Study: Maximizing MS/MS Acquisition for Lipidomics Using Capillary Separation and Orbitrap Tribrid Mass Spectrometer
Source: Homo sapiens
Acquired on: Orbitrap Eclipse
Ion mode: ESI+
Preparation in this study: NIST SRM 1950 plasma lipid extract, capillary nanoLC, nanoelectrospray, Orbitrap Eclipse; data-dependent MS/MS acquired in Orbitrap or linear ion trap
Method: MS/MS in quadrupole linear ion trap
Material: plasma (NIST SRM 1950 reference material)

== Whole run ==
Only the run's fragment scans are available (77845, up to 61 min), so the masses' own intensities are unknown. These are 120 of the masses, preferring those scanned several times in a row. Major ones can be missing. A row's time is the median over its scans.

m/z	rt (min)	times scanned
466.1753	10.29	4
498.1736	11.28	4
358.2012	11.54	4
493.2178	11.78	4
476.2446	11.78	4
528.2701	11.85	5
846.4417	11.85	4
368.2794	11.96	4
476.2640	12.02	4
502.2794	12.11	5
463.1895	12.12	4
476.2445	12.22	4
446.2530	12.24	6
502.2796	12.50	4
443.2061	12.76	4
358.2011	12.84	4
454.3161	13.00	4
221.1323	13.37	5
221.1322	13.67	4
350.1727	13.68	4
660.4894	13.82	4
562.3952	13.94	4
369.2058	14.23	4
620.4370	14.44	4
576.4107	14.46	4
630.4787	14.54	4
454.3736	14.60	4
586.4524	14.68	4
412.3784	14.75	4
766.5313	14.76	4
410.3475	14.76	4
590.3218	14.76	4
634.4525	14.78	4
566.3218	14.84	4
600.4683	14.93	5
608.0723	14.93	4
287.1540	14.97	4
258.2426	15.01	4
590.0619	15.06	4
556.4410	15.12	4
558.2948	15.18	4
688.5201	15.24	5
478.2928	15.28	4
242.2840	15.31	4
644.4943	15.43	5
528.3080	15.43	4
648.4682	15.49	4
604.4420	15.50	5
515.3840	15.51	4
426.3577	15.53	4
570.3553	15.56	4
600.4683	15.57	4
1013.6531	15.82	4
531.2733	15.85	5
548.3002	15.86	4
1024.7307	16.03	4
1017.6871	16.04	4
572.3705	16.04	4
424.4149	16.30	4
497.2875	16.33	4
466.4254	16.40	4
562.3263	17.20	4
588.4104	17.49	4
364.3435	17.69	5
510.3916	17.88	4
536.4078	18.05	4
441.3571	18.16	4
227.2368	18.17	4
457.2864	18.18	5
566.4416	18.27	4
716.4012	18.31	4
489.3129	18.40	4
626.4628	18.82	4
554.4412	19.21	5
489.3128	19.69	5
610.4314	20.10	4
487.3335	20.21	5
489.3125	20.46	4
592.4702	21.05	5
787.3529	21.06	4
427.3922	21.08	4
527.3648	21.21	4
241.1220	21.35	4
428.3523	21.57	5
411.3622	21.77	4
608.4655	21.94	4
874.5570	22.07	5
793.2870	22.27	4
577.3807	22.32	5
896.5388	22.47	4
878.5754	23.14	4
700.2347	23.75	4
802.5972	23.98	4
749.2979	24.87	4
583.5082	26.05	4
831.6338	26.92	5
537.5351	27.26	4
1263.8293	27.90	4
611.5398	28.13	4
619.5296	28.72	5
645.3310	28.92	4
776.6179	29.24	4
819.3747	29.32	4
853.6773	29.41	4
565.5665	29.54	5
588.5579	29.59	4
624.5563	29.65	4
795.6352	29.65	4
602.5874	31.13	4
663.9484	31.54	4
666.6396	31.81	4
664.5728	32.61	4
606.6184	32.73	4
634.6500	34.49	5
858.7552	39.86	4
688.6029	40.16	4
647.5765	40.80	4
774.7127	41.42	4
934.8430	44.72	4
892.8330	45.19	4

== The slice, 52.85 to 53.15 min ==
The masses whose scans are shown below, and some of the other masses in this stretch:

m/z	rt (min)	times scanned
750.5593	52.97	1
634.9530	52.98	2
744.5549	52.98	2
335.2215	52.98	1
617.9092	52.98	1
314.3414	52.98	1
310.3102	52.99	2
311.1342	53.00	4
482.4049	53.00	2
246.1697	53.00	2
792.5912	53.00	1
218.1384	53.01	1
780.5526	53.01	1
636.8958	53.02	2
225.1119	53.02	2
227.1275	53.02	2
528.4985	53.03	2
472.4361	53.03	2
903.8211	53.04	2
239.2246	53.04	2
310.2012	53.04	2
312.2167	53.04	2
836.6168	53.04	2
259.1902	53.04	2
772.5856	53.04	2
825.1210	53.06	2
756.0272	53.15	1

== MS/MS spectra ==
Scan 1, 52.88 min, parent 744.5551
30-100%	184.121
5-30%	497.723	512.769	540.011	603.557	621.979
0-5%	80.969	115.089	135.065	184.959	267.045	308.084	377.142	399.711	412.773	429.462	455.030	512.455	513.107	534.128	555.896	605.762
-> Best ion formula, uncertain: C41H79NO8P+. This scan alone may not settle the call. Much of the strong signal is not assigned to this ion.

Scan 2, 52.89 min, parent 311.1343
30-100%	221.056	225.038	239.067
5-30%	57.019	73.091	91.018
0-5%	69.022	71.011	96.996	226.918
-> Reads as siloxane background ion. This scan alone may not settle the call.

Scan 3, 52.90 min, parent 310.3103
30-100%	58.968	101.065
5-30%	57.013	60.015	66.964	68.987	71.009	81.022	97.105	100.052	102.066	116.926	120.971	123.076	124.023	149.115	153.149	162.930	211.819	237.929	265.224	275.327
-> Best ion formula, uncertain: C20H40NO+. Much of the strong signal is not assigned to this ion.

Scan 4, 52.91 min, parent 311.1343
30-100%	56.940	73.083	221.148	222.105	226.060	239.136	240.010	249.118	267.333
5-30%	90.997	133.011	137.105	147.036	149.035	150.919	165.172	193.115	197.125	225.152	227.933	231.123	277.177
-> Reads as siloxane background ion. This scan alone may not settle the call.

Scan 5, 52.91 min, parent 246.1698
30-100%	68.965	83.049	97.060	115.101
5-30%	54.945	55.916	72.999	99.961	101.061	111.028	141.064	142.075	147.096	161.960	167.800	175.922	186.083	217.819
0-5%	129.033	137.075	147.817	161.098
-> Best ion formula, uncertain: C12H24NO4+. Much of the strong signal is not assigned to this ion.

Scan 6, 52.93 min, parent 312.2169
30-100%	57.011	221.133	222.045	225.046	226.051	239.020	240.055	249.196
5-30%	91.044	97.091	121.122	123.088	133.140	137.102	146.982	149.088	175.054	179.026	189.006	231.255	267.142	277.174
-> Best ion formula, uncertain: C17H30NO4+. Much of the strong signal is not assigned to this ion.

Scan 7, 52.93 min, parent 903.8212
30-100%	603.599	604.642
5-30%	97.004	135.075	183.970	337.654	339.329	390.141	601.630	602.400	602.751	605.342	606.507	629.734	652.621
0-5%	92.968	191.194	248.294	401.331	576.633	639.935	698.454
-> Best ion formula, uncertain: C57H108NO6+. The selected precursor is its M+1 isotope peak.

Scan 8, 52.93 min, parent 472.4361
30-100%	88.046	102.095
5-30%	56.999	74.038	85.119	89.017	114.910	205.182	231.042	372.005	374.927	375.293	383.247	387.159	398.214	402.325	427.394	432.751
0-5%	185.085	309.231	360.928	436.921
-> Best ion formula, uncertain: C28H58NO4+. Much of the strong signal is not assigned to this ion.

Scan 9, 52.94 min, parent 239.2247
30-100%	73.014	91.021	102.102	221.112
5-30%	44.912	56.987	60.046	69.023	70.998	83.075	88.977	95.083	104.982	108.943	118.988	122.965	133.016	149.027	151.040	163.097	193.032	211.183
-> No annotation.

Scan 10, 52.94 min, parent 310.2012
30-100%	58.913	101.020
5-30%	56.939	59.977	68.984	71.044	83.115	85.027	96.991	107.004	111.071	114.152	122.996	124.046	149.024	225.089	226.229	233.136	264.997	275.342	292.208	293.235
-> Best ion formula, uncertain: C17H28NO4+. Much of the strong signal is not assigned to this ion.

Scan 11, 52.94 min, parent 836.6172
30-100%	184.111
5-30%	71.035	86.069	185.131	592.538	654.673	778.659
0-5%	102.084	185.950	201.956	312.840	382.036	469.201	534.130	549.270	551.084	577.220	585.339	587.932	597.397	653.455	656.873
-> Likely the lipid PC 40:5 (C48H86NO8P, [M+H]+).
Assigned peaks: 184.111: C13H14N+; 185.131: C14H17+

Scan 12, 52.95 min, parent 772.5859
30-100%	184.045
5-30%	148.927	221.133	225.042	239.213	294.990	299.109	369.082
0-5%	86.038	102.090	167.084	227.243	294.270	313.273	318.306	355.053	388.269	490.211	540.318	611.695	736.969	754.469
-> Best ion formula, uncertain: C43H83NO8P+.

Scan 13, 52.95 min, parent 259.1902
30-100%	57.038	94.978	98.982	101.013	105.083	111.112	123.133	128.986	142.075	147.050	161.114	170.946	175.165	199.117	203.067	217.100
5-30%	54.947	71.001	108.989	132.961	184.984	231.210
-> Best ion formula, uncertain: C14H27O4+. This scan alone may not settle the call. Much of the strong signal is not assigned to this ion.

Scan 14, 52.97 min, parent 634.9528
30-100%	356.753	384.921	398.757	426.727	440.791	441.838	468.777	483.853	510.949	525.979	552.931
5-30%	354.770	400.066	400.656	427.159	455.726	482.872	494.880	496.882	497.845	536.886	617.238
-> Reads as inorganic or metal-containing ion.

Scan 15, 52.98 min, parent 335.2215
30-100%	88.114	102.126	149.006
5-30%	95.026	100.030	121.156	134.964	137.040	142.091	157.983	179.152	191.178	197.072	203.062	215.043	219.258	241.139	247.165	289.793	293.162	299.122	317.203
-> Best ion formula, uncertain: C20H31O4+.

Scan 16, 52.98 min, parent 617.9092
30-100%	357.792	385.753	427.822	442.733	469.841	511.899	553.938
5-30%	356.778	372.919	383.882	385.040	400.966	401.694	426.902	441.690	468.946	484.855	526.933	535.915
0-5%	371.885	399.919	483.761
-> Reads as inorganic or metal-containing ion.

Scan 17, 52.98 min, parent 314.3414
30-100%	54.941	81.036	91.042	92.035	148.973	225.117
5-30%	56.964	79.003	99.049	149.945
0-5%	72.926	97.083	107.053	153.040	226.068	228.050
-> Best ion formula, uncertain: C20H44NO+. Much of the strong signal is not assigned to this ion.

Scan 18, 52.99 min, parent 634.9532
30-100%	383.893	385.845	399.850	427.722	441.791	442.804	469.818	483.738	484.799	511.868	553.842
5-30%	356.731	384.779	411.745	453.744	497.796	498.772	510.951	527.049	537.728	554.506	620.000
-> Reads as inorganic or metal-containing ion.

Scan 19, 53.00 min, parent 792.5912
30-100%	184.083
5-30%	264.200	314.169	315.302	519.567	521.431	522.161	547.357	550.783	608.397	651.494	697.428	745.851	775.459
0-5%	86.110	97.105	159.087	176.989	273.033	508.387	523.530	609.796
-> Best ion formula, uncertain: C46H83NO7P+. This scan alone may not settle the call.

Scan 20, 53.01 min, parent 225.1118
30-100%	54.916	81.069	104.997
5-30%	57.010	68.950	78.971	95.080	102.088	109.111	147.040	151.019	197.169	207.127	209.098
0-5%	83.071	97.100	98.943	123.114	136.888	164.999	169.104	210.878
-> The ion is C12H17O4+. This scan alone may not settle the call.

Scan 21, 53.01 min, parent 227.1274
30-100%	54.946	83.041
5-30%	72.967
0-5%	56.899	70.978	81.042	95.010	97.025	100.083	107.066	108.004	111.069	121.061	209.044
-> Best ion formula, uncertain: C12H19O4+. This scan alone may not settle the call. Much of the strong signal is not assigned to this ion.

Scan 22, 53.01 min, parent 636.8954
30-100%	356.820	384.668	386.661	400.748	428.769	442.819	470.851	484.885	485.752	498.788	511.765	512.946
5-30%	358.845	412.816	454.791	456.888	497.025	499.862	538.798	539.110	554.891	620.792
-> Reads as inorganic or metal-containing ion.

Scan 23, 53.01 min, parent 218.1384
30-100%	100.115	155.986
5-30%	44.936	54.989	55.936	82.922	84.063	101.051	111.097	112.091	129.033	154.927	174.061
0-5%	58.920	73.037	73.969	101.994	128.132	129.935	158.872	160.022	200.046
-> Best ion formula, uncertain: C10H20NO4+. Much of the strong signal is not assigned to this ion.

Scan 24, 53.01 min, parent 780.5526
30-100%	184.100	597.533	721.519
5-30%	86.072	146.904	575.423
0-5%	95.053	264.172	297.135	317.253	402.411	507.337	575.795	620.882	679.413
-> A weak lead: PC 36:5, C44H79NO8P, [M]+.
Assigned peaks: 597.533: C37H74O3P+

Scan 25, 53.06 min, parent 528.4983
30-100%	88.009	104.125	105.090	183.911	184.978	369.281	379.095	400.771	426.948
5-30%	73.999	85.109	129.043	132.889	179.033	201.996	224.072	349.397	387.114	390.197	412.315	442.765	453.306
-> Best ion formula, uncertain: C32H66NO4+. Much of the strong signal is not assigned to this ion.

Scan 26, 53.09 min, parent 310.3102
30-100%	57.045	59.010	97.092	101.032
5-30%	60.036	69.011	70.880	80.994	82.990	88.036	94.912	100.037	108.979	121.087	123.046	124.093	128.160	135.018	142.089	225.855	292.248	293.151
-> Unassigned.

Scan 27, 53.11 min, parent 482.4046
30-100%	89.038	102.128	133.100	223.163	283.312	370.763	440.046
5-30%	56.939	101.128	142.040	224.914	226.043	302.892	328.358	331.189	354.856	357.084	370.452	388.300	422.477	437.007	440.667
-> No annotation.

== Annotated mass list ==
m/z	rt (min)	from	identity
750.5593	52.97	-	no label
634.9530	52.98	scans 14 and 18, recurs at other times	probably an inorganic or metal-containing ion (perhaps background, or a peak's tail)
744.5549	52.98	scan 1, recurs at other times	tentatively C41H79NO8P+ (the spectrum may be mixed) (perhaps background, or a peak's tail)
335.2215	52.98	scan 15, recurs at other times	tentatively C20H31O4+ (perhaps background, or a peak's tail)
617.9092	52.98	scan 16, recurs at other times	probably an inorganic or metal-containing ion (perhaps background, or a peak's tail)
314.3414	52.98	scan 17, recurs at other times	tentatively C20H44NO+ (the spectrum may be mixed) (perhaps background, or a peak's tail)
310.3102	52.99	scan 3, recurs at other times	tentatively C20H40NO+ (the spectrum may be mixed) (perhaps background, or a peak's tail)
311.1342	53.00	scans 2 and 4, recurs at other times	probably a siloxane background ion (perhaps background, or a peak's tail)
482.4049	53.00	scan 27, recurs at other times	no label (perhaps background, or a peak's tail)
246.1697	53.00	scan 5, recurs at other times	tentatively C12H24NO4+ (the spectrum may be mixed) (perhaps background, or a peak's tail)
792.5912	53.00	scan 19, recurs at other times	tentatively C46H83NO7P+ (perhaps background, or a peak's tail)
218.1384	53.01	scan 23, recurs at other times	tentatively C10H20NO4+ (the spectrum may be mixed) (perhaps background, or a peak's tail)
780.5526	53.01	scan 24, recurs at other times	tentatively PC 36:5, C44H79NO8P [M]+ (perhaps background, or a peak's tail)
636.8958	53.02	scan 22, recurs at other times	probably an inorganic or metal-containing ion (perhaps background, or a peak's tail)
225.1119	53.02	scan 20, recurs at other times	probably C12H17O4+ (perhaps background, or a peak's tail)
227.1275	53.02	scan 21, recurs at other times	tentatively C12H19O4+ (the spectrum may be mixed) (perhaps background, or a peak's tail)
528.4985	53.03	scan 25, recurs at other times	tentatively C32H66NO4+ (the spectrum may be mixed) (perhaps background, or a peak's tail)
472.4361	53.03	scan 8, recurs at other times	tentatively C28H58NO4+ (the spectrum may be mixed) (perhaps background, or a peak's tail)
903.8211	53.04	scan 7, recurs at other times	perhaps an isotope peak of C57H108NO6+ (perhaps background, or a peak's tail)
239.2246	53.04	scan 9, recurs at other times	no label (perhaps background, or a peak's tail)
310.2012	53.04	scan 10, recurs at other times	tentatively C17H28NO4+ (the spectrum may be mixed) (perhaps background, or a peak's tail)
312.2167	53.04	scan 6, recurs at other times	tentatively C17H30NO4+ (the spectrum may be mixed) (perhaps background, or a peak's tail)
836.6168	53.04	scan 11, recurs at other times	likely PC 40:5, C48H86NO8P [M+H]+ (perhaps background, or a peak's tail)
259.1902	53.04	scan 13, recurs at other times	tentatively C14H27O4+ (the spectrum may be mixed) (perhaps background, or a peak's tail)
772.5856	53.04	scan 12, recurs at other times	tentatively C43H83NO8P+ (perhaps background, or a peak's tail)
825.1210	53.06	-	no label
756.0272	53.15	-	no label